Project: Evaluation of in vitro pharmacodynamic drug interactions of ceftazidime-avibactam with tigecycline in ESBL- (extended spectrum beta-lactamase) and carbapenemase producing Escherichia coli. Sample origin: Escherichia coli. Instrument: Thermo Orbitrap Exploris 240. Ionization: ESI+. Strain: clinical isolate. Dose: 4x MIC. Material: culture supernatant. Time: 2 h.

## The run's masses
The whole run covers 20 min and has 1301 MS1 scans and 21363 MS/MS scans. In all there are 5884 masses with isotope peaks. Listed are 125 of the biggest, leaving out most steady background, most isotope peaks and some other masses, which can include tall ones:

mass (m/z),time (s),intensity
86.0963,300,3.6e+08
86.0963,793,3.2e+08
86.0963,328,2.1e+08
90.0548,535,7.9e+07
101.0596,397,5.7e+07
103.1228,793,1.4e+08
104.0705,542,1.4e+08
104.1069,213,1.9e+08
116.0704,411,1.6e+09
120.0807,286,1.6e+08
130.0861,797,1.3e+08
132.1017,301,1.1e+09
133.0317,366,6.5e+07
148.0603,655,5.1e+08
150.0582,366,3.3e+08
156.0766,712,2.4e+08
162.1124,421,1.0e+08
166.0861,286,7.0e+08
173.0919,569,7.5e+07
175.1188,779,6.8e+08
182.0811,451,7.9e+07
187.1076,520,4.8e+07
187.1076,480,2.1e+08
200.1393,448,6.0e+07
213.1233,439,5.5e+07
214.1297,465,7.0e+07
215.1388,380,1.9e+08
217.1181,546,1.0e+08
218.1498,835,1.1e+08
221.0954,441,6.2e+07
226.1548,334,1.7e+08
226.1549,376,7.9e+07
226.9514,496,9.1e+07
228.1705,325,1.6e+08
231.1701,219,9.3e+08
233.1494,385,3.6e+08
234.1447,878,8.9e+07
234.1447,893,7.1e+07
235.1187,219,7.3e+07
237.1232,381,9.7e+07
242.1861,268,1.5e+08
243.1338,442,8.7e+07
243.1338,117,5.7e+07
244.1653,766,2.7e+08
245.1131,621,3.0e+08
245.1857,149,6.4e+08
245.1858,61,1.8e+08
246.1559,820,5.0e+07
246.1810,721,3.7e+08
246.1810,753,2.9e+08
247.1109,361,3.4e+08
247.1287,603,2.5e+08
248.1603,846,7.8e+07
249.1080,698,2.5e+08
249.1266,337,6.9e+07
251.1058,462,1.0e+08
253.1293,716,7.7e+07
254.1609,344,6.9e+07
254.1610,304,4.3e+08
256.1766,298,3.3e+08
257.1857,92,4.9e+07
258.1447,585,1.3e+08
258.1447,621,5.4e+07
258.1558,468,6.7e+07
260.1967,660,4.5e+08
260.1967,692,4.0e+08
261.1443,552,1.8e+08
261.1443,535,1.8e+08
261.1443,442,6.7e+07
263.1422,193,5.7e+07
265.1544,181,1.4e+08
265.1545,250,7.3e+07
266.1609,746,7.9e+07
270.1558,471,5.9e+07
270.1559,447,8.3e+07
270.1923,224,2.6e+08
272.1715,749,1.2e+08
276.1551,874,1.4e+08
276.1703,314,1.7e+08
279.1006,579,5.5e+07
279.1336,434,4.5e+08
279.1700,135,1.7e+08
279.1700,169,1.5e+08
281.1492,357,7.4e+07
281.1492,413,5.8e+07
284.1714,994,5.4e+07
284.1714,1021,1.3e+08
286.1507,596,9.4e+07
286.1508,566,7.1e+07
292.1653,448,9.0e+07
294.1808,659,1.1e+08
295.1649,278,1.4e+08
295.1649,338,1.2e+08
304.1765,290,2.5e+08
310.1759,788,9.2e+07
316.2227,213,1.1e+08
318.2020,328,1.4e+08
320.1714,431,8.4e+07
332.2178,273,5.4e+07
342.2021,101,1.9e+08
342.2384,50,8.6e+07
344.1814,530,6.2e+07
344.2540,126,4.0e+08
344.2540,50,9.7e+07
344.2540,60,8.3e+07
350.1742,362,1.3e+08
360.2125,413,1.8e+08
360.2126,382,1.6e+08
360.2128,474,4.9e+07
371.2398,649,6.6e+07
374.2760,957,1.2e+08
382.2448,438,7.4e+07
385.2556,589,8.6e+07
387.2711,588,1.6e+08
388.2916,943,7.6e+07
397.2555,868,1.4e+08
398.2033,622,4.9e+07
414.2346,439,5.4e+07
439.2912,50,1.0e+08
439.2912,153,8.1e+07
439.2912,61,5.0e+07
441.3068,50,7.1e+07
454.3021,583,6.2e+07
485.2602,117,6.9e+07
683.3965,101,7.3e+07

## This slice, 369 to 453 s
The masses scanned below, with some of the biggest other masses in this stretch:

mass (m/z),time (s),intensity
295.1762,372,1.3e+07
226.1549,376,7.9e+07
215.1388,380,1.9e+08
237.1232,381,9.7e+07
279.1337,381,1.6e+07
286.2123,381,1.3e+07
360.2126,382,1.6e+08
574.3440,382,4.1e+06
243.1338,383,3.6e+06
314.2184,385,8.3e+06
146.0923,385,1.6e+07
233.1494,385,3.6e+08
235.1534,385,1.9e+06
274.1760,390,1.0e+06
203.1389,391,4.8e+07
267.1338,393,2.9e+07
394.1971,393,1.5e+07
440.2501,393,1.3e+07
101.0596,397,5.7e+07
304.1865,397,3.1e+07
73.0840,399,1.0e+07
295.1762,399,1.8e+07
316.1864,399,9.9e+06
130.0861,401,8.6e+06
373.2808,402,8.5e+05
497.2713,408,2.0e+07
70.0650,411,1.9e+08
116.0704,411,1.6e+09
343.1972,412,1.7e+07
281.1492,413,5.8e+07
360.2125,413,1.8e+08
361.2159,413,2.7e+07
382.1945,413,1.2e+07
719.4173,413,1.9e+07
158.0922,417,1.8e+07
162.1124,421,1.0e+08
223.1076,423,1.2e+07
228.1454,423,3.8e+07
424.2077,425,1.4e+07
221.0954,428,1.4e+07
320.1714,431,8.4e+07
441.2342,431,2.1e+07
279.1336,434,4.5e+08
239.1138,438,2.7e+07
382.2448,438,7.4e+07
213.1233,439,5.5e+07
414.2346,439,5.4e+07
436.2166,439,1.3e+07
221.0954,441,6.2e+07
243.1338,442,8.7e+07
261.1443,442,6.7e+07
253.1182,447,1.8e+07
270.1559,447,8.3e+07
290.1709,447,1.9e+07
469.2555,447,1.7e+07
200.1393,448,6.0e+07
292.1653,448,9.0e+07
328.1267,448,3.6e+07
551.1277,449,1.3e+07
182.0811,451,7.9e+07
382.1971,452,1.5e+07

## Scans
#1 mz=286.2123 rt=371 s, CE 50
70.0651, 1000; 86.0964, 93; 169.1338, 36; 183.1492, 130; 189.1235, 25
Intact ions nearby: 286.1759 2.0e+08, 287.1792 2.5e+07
C14H28N3O3+; most likely C14H27N3O3 as [M+H]+. No structure assigned. Confidence 0.96. Class: Carboxylic acids and derivatives.
Assigned peaks:
- 70.0651 = C4H8N+
- 86.0964 = C5H12N+
- 183.1492 = C10H19N2O+

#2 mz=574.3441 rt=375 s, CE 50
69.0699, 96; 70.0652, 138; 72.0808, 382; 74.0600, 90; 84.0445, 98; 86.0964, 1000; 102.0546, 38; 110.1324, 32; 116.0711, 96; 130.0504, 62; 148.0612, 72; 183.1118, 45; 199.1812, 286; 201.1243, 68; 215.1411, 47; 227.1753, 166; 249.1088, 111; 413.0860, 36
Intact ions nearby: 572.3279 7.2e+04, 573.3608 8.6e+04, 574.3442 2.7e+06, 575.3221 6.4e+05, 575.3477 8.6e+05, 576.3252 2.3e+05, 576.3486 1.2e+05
C26H48N5O9+; most likely C26H47N5O9 as [M+H]+. No structure assigned. Confidence 0.98.
Assigned peaks:
- 69.0699 = C5H9+
- 70.0652 = C4H8N+
- 72.0808 = C4H10N+
- 74.0600 = C3H8NO+
- 84.0445 = C4H6NO+
- 86.0964 = C5H12N+
- 116.0711 = C5H10NO2+
- 130.0504 = C5H8NO3+
- 183.1118 = C9H15N2O2+
- 199.1812 = C11H23N2O+
- 227.1753 = C12H23N2O2+
- 249.1088 = C9H17N2O6+

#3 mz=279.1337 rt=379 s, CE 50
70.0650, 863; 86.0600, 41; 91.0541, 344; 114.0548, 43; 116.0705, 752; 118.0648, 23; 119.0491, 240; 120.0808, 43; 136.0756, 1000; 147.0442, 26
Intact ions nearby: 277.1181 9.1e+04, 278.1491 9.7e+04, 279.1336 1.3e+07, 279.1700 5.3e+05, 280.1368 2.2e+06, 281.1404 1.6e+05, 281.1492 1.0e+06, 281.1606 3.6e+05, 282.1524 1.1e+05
Putatively tyrosyl-proline (C14H18N2O4, [M+H]+): NC(Cc1ccc(O)cc1)C(=O)N1CCCC1C(=O)O. Belongs to Carboxylic acids and derivatives.
Assigned peaks:
- 70.0650 = C4H8N+ pyrrolinium (proline/pyrrolidine immonium)
- 91.0541 = C7H7+ benzyl/tropylium
- 114.0548 = C5H8NO2+ (*N1CCCC1C(=O)O)
- 116.0705 = C5H10NO2+ (*N1CCCC1C(=O)O)
- 119.0491 = C8H7O+
- 136.0756 = C8H10NO+ tyrosine immonium
- 147.0442 = C9H7O2+

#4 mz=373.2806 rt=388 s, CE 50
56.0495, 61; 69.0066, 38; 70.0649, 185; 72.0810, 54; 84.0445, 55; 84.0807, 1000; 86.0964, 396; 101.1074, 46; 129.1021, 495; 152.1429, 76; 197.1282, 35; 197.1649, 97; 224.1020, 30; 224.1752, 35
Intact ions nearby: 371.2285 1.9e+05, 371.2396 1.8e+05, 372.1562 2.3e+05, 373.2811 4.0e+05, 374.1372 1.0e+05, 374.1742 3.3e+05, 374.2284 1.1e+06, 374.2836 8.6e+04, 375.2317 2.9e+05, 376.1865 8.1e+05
[M+H]+ of C18H36N4O4; a weak lead is Leu-Lys-Leu, CC(C)CC(N)C(=O)NC(CCCCN)C(=O)NC(CC(C)C)C(=O)O or something close to it. Confidence 0.52. Class: Polypeptides.
Assigned peaks:
- 56.0495 = C3H6N+
- 70.0649 = C4H8N+
- 72.0810 = C4H10N+
- 84.0445 = C4H6NO+
- 84.0807 = C5H10N+
- 86.0964 = C5H12N+
- 101.1074 = C5H13N2+
- 129.1021 = C6H13N2O+
- 152.1429 = C10H18N+
- 197.1649 = C11H21N2O+

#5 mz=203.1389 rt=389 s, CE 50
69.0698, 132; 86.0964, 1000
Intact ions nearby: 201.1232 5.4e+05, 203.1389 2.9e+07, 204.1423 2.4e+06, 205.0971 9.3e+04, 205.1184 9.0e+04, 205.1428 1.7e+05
C9H19N2O3+; most likely C9H18N2O3 as [M+H]+. No structure assigned. Confidence 0.99. Class: Carboxylic acids and derivatives.
Assigned peaks:
- 69.0698 = C5H9+
- 86.0964 = C5H12N+
Chance of each structure for C9H18N2O3 [M+H]+:
- Ala-Ile, CCC(C)C(NC(=O)C(C)N)C(=O)O 0.24
- Ala-Leu, CC(C)CC(NC(=O)C(C)N)C(=O)O 0.04
- not listed 0.72

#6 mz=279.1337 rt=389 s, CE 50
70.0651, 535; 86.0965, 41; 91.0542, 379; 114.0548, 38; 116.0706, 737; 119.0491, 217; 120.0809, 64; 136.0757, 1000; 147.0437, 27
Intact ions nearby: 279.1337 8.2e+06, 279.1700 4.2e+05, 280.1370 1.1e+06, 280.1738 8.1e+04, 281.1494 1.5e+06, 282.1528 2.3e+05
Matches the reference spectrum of tyrosyl-proline. Formula C14H18N2O4, ion [M+H]+, structure c1cc(CC(N)C(=O)N2CCCC2C(=O)O)ccc1O. Belongs to Organic acids and derivatives > Carboxylic acids and derivatives.
Assigned peaks:
- 70.0651 = C4H8N+ pyrrolinium (proline/pyrrolidine immonium)
- 86.0965 = C5H12N+
- 91.0542 = C7H7+ benzyl/tropylium
- 114.0548 = C5H8NO2+ (*N1CCCC1C(=O)O)
- 116.0706 = C5H10NO2+ (*N1CCCC1C(=O)O)
- 119.0491 = C8H7O+
- 120.0809 = C8H10N+ phenylalanine immonium
- 136.0757 = C8H10NO+ tyrosine immonium
- 147.0437 = C9H7O2+

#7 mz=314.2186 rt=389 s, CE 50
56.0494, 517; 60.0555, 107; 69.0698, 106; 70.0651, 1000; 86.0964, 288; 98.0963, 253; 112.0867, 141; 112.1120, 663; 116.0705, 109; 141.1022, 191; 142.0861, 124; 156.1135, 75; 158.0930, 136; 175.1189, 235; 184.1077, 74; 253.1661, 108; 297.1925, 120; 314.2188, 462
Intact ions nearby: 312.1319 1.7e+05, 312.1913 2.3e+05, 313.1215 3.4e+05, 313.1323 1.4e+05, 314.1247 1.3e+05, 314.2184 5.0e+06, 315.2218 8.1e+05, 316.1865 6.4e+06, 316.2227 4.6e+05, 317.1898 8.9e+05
C14H28N5O3+; most likely C14H27N5O3 as [M+H]+. No structure assigned. Confidence 0.82. Class: Carboxylic acids and derivatives.
Assigned peaks:
- 56.0494 = C3H6N+
- 69.0698 = C5H9+
- 70.0651 = C4H8N+
- 86.0964 = C5H12N+
- 98.0963 = C6H12N+
- 112.0867 = C5H10N3+
- 112.1120 = C7H14N+
- 116.0705 = C5H10NO2+
- 141.1022 = C7H13N2O+
- 142.0861 = C7H12NO2+
- 156.1135 = C7H14N3O+
- 158.0930 = C6H12N3O2+
- 175.1189 = C6H15N4O2+
- 184.1077 = C8H14N3O2+
- 253.1661 = C12H21N4O2+ (loss of C2H7NO)
- 297.1925 = C14H25N4O3+ (loss of NH3)
- 314.2188 = precursor

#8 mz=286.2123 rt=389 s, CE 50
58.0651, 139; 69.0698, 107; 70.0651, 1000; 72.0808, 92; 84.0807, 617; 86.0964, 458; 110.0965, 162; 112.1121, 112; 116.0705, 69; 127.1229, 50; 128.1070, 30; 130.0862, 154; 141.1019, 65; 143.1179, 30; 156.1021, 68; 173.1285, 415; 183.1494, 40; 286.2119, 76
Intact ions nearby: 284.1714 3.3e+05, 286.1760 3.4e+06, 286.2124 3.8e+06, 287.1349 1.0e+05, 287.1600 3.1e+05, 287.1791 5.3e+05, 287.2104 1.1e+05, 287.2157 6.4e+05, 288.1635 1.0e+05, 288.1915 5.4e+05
Tentative composition C14H28N3O3+. Confidence 0.68. Class: Carboxylic acids and derivatives.
Assigned peaks:
- 58.0651 = C3H8N+
- 69.0698 = C5H9+
- 70.0651 = C4H8N+
- 72.0808 = C4H10N+
- 84.0807 = C5H10N+
- 86.0964 = C5H12N+
- 110.0965 = C7H12N+
- 112.1121 = C7H14N+
- 116.0705 = C5H10NO2+
- 127.1229 = C7H15N2+
- 130.0862 = C6H12NO2+
- 141.1019 = C7H13N2O+
- 156.1021 = C8H14NO2+
- 173.1285 = C8H17N2O2+
- 183.1494 = C10H19N2O+
- 286.2119 = precursor

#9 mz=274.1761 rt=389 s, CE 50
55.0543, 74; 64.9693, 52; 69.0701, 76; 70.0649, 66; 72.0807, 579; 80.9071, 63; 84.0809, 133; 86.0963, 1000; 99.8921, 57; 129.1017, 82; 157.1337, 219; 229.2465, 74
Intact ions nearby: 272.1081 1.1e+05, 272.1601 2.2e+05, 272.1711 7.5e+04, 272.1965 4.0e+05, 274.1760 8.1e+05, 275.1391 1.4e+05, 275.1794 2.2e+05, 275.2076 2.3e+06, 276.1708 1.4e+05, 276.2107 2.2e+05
C12H24N3O4+; most likely C12H23N3O4 as [M+H]+. No structure assigned. Confidence 0.97.
Assigned peaks:
- 55.0543 = C4H7+
- 69.0701 = C5H9+
- 70.0649 = C4H8N+
- 72.0807 = C4H10N+
- 84.0809 = C5H10N+
- 86.0963 = C5H12N+
- 129.1017 = C6H13N2O+
- 157.1337 = C8H17N2O+
Chance of each structure for C12H23N3O4 [M+H]+:
- Leu-Ala-Ala, CC(C)CC(N)C(=O)NC(C)C(=O)NC(C)C(=O)O 0.08
- Ala-Ile-Ala, CCC(C)C(NC(=O)C(C)N)C(=O)NC(C)C(=O)O 0.03
- not listed 0.89

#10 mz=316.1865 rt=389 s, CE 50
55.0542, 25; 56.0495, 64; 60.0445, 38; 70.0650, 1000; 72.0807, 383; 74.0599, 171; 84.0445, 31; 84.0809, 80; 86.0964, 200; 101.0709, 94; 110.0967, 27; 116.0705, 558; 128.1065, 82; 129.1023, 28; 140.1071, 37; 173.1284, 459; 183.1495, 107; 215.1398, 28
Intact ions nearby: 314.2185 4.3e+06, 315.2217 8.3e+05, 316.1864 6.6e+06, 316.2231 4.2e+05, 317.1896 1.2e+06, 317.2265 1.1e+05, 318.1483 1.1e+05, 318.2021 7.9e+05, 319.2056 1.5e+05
C14H26N3O5+; most likely C14H25N3O5 as [M+H]+. No structure assigned. Confidence 1.00. Class: Carboxylic acids and derivatives.
Assigned peaks:
- 56.0495 = C3H6N+
- 70.0650 = C4H8N+
- 72.0807 = C4H10N+
- 74.0599 = C3H8NO+
- 84.0809 = C5H10N+
- 86.0964 = C5H12N+
- 101.0709 = C4H9N2O+
- 116.0705 = C5H10NO2+
- 128.1065 = C7H14NO+
- 173.1284 = C8H17N2O2+
- 183.1495 = C10H19N2O+
Chance of each structure for C14H25N3O5 [M+H]+:
- Thr-Val-Pro, CC(C)C(NC(=O)C(N)C(C)O)C(=O)N1CCCC1C(=O)O 0.20
- not listed 0.80

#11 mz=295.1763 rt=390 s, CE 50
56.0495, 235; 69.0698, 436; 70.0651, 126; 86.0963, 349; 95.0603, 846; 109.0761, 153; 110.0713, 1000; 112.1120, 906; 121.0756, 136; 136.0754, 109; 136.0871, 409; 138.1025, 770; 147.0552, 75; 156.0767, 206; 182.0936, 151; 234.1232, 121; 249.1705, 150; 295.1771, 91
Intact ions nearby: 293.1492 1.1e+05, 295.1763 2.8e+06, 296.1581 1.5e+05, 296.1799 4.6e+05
C14H23N4O3+; most likely C14H22N4O3 as [M+H]+. No structure assigned. Confidence 0.80. Class: Carboxylic acids and derivatives.
Assigned peaks:
- 56.0495 = C3H6N+
- 69.0698 = C5H9+
- 70.0651 = C4H8N+
- 86.0963 = C5H12N+
- 95.0603 = C5H7N2+
- 109.0761 = C6H9N2+
- 110.0713 = C5H8N3+
- 112.1120 = C7H14N+
- 121.0756 = C7H9N2+
- 136.0754 = C8H10NO+
- 136.0871 = C7H10N3+
- 138.1025 = C7H12N3+
- 147.0552 = C8H7N2O+
- 156.0767 = C6H10N3O2+
- 182.0936 = C10H14O3+•
- 234.1232 = C12H16N3O2+ (loss of C2H7NO)
- 249.1705 = C13H21N4O+ (loss of CH2O2)
- 295.1771 = precursor

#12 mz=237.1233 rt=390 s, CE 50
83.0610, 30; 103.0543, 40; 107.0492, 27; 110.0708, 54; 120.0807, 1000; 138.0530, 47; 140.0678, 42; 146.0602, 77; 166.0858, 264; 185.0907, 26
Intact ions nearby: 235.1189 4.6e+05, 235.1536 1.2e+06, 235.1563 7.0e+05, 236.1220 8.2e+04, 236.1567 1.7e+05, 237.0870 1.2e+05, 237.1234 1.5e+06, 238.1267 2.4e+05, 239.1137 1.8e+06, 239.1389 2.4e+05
C12H17N2O3+; most likely C12H16N2O3 as [M+H]+. No structure assigned. Confidence 0.98. Class: Carboxylic acids and derivatives.
Assigned peaks:
- 103.0543 = C8H7+
- 120.0807 = C8H10N+
- 146.0602 = C9H8NO+ (loss of C3H9NO2)
- 166.0858 = C9H12NO2+ (loss of C3H5NO)
Chance of each structure for C12H16N2O3 [M+H]+:
- 2-(ethylcarbamoylamino)-3-phenylpropanoic acid, CCNC(=O)NC(Cc1ccccc1)C(=O)O 0.14
- Ala-phe, CC(N)C(=O)NC(Cc1ccccc1)C(=O)O 0.11
- beta-Ala-Phe, NCCC(=O)NC(Cc1ccccc1)C(=O)O 0.05
- not listed 0.70

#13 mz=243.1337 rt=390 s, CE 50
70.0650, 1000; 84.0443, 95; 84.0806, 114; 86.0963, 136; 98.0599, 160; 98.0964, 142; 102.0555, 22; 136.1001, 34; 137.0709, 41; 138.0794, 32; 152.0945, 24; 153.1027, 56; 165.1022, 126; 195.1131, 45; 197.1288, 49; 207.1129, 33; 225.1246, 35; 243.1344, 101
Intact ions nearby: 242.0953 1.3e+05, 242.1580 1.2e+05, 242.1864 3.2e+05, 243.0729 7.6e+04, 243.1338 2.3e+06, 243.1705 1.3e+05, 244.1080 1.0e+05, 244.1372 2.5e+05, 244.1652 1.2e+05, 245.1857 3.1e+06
C11H19N2O4+; most likely C11H18N2O4 as [M+H]+. No structure assigned. Confidence 0.93. Class: Carboxylic acids and derivatives.
Assigned peaks:
- 70.0650 = C4H8N+
- 84.0443 = C4H6NO+
- 84.0806 = C5H10N+
- 86.0963 = C5H12N+
- 98.0599 = C5H8NO+
- 98.0964 = C6H12N+
- 137.0709 = C7H9N2O+
- 153.1027 = C8H13N2O+ (loss of C3H6O3)
- 165.1022 = C9H13N2O+ (loss of C2H6O3)
- 195.1131 = C10H15N2O2+ (loss of CH4O2)
- 197.1288 = C10H17N2O2+ (loss of CH2O2)
- 243.1344 = precursor

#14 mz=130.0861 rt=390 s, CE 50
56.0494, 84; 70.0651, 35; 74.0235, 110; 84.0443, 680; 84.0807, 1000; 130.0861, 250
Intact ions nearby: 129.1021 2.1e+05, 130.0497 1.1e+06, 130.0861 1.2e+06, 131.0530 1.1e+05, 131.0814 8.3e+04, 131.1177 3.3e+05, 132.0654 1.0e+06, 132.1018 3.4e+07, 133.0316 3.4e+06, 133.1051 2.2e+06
The ion is C6H12NO2+. Confidence 1.00. Class: Carboxylic acids and derivatives.
Assigned peaks:
- 56.0494 = C3H6N+ (loss of C3H6O2)
- 74.0235 = C2H4NO2+ (loss of C4H8)
- 84.0443 = C4H6NO+ (loss of C2H6O)
- 84.0807 = C5H10N+ (loss of CH2O2)
- 130.0861 = precursor

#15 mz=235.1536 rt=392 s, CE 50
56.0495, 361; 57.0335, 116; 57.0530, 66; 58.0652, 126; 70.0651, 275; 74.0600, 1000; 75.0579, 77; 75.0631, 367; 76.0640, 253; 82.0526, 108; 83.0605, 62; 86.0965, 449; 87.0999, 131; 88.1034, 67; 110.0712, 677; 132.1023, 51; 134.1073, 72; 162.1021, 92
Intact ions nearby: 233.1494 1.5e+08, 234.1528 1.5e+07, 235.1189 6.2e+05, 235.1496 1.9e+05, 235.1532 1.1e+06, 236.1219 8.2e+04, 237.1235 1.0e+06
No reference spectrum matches. No confident formula. Small ions: 162.1021 C9H12N3+, 110.0712 C5H8N3+, 86.0965 C5H12N+, 83.0605 C4H7N2+, 74.0600 C3H8NO+, 70.0651 C4H8N+, 58.0652 C3H8N+, 57.0335 C3H5O+, 56.0495 C3H6N+. Possible markers: 110.0712 (histidine immonium), 86.0965 (leucine or isoleucine immonium), 70.0651 (proline immonium).

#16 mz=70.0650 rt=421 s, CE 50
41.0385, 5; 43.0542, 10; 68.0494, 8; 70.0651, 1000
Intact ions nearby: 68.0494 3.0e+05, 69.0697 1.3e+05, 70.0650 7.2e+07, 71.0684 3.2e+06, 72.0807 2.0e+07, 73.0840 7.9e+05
The ion is C4H8N+. Confidence 0.99.
Assigned peaks:
- 41.0385 = C3H5+ (loss of CH3N)
- 43.0542 = C3H7+ (loss of HCN)
- 70.0651 = precursor

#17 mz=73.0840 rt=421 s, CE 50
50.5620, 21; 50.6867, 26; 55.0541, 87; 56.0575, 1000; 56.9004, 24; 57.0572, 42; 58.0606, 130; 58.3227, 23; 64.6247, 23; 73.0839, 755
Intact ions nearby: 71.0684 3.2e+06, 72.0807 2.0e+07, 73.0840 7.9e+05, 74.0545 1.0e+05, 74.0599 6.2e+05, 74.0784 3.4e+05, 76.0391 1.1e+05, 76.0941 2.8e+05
The ion is C4H10N+. The selected precursor is its M+1 isotope peak.

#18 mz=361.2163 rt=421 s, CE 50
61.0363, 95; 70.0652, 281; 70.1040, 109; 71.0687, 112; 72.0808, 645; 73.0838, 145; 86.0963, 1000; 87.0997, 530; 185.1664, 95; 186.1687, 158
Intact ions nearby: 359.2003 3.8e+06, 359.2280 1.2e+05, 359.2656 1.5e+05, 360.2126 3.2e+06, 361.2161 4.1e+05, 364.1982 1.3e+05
Tentative composition C16H30N3O6+. The selected precursor is its M+1 isotope peak. Confidence 0.89.

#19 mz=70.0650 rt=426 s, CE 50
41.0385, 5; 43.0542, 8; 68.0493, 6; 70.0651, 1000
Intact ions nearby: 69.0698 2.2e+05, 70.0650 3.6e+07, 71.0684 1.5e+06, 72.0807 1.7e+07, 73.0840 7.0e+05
The ion is C4H8N+. Confidence 0.99.
Assigned peaks:
- 41.0385 = C3H5+ (loss of CH3N)
- 43.0542 = C3H7+ (loss of HCN)
- 70.0651 = precursor

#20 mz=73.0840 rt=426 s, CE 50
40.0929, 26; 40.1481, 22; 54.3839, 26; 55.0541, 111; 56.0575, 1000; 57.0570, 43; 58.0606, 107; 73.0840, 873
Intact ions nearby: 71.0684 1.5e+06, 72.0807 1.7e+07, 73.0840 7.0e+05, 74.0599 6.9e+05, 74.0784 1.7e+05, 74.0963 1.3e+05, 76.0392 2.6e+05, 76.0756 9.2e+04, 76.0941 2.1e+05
The ion is C4H10N+. The selected precursor is its M+1 isotope peak.

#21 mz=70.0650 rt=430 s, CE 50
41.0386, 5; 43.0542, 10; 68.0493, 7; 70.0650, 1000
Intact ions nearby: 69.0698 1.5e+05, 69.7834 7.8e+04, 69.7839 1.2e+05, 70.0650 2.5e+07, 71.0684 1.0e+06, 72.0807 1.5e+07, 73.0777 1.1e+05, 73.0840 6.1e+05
The ion is C4H8N+. Confidence 0.99.
Assigned peaks:
- 41.0386 = C3H5+ (loss of CH3N)
- 43.0542 = C3H7+ (loss of HCN)
- 70.0650 = precursor

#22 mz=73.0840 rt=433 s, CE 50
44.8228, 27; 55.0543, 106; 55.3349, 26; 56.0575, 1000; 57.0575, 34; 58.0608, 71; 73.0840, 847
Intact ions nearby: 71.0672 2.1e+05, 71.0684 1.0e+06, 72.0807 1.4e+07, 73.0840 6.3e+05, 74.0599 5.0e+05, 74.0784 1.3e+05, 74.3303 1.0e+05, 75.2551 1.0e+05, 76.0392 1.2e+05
The ion is C4H10N+. The selected precursor is its M+1 isotope peak.

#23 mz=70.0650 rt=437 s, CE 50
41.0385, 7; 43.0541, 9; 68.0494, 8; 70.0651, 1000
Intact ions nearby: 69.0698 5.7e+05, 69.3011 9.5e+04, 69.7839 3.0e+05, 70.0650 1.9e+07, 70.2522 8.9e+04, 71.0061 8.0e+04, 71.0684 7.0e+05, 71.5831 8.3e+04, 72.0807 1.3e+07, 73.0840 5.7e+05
The ion is C4H8N+. Possibly formed in the source. Confidence 0.99.
Assigned peaks:
- 41.0385 = C3H5+ (loss of CH3N)
- 43.0541 = C3H7+ (loss of HCN)
- 70.0651 = precursor

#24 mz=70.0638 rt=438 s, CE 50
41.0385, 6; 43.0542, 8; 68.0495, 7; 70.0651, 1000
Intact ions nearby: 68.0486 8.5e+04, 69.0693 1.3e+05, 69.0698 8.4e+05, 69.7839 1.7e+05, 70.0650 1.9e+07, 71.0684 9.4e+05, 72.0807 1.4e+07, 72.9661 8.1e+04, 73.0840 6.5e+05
Tentative composition C4H8N+. Confidence 0.88.
Assigned peaks:
- 41.0385 = C3H5+ (loss of CH3N)
- 43.0542 = C3H7+ (loss of HCN)
- 70.0651 = precursor

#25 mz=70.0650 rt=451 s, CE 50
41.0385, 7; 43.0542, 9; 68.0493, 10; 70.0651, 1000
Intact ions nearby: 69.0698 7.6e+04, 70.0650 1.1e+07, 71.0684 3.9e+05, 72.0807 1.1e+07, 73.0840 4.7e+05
The ion is C4H8N+. Possibly formed in the source. Confidence 0.99.
Assigned peaks:
- 41.0385 = C3H5+ (loss of CH3N)
- 43.0542 = C3H7+ (loss of HCN)
- 70.0651 = precursor

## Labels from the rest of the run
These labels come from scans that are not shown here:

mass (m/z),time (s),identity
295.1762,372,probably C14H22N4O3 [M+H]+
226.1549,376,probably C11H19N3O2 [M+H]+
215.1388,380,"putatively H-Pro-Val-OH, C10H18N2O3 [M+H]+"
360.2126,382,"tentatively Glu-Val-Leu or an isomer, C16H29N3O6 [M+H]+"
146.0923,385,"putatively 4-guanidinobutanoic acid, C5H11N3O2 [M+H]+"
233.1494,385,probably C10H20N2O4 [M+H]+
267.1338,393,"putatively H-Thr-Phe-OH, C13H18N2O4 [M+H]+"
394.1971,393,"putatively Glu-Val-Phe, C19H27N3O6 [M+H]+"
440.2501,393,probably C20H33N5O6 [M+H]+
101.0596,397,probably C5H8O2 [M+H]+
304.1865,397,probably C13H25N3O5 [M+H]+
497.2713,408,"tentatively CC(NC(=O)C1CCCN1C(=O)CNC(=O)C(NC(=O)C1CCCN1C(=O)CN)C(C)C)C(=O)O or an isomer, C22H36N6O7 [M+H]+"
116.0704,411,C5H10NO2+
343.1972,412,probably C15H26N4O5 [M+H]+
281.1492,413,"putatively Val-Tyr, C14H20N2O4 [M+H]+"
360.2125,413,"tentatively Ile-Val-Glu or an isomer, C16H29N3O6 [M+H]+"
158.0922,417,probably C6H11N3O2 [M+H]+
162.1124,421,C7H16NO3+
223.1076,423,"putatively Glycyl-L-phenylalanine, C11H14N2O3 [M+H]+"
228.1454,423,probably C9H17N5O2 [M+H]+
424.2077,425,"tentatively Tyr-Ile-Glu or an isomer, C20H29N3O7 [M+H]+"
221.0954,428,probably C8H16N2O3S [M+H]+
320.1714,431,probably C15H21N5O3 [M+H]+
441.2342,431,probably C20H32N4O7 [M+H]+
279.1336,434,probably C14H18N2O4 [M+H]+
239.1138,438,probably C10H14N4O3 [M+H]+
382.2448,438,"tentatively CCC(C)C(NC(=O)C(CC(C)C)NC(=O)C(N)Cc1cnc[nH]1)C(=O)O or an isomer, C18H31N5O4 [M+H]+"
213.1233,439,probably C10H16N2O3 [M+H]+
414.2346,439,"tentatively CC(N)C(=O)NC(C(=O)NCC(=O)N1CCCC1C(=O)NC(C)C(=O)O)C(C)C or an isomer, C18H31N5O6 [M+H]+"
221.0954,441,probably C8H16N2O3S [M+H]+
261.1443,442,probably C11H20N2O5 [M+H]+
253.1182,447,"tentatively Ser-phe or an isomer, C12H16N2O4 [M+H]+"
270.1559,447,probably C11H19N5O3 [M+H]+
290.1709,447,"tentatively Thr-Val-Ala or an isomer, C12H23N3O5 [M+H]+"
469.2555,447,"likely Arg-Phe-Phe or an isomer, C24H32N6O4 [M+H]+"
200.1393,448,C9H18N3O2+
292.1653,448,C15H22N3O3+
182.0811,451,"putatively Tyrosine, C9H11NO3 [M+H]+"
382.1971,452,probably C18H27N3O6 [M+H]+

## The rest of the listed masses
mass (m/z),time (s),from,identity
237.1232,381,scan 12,probably C12H16N2O3 [M+H]+
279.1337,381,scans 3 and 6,"putatively tyrosyl-proline, C14H18N2O4 [M+H]+"
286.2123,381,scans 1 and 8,probably C14H27N3O3 [M+H]+
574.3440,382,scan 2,probably C26H47N5O9 [M+H]+
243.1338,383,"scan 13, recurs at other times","probably C11H18N2O4 [M+H]+ (perhaps background, or a peak's tail)"
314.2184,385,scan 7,probably C14H27N5O3 [M+H]+
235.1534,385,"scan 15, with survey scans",probably an isotope peak of 233.1494
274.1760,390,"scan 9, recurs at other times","probably C12H23N3O4 [M+H]+ (perhaps background, or a peak's tail)"
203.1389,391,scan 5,probably C9H18N2O3 [M+H]+
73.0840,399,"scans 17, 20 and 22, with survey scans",probably an isotope peak of 72.0807
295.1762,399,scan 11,probably C14H22N4O3 [M+H]+
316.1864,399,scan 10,probably C14H25N3O5 [M+H]+
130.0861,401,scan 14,C6H12NO2+
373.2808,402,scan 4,"tentatively Leu-Lys-Leu or an isomer, C18H36N4O4 [M+H]+"
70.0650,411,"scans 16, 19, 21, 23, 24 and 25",C4H8N+
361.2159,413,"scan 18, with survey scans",probably an isotope peak of 360.2125
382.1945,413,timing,probably [M+Na]+ of the molecule that gives 360.2125 (tentatively Ile-Val-Glu or an isomer)
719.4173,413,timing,probably [2M+H]+ of the molecule that gives 360.2125 (tentatively Ile-Val-Glu or an isomer)
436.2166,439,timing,probably [M+Na]+ of the molecule that gives 414.2346 (C18H31N5O6)
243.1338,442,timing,probably [M+H-H2O]+ of the molecule that gives 261.1443 (C11H20N2O5)
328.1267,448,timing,probably [M+K]+ of the molecule that gives 290.1709 (tentatively Thr-Val-Ala or an isomer)
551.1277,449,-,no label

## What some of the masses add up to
- At 413 s, 3 masses probably come from one molecule, tentatively Ile-Val-Glu or an isomer (C16H29N3O6): 360.2125 [M+H]+, 382.1945 [M+Na]+ and 719.4173 [2M+H]+.
- At 439 s, 2 masses probably come from one molecule, tentatively CC(N)C(=O)NC(C(=O)NCC(=O)N1CCCC1C(=O)NC(C)C(=O)O)C(C)C or an isomer (C18H31N5O6): 414.2346 [M+H]+ and 436.2166 [M+Na]+.
- At 442 s, 2 masses probably come from one molecule, C11H20N2O5: 261.1443 [M+H]+ and 243.1338 [M+H-H2O]+.
- At 447 s, 2 masses probably come from one molecule, tentatively Thr-Val-Ala or an isomer (C12H23N3O5): 290.1709 [M+H]+ and 328.1267 [M+K]+.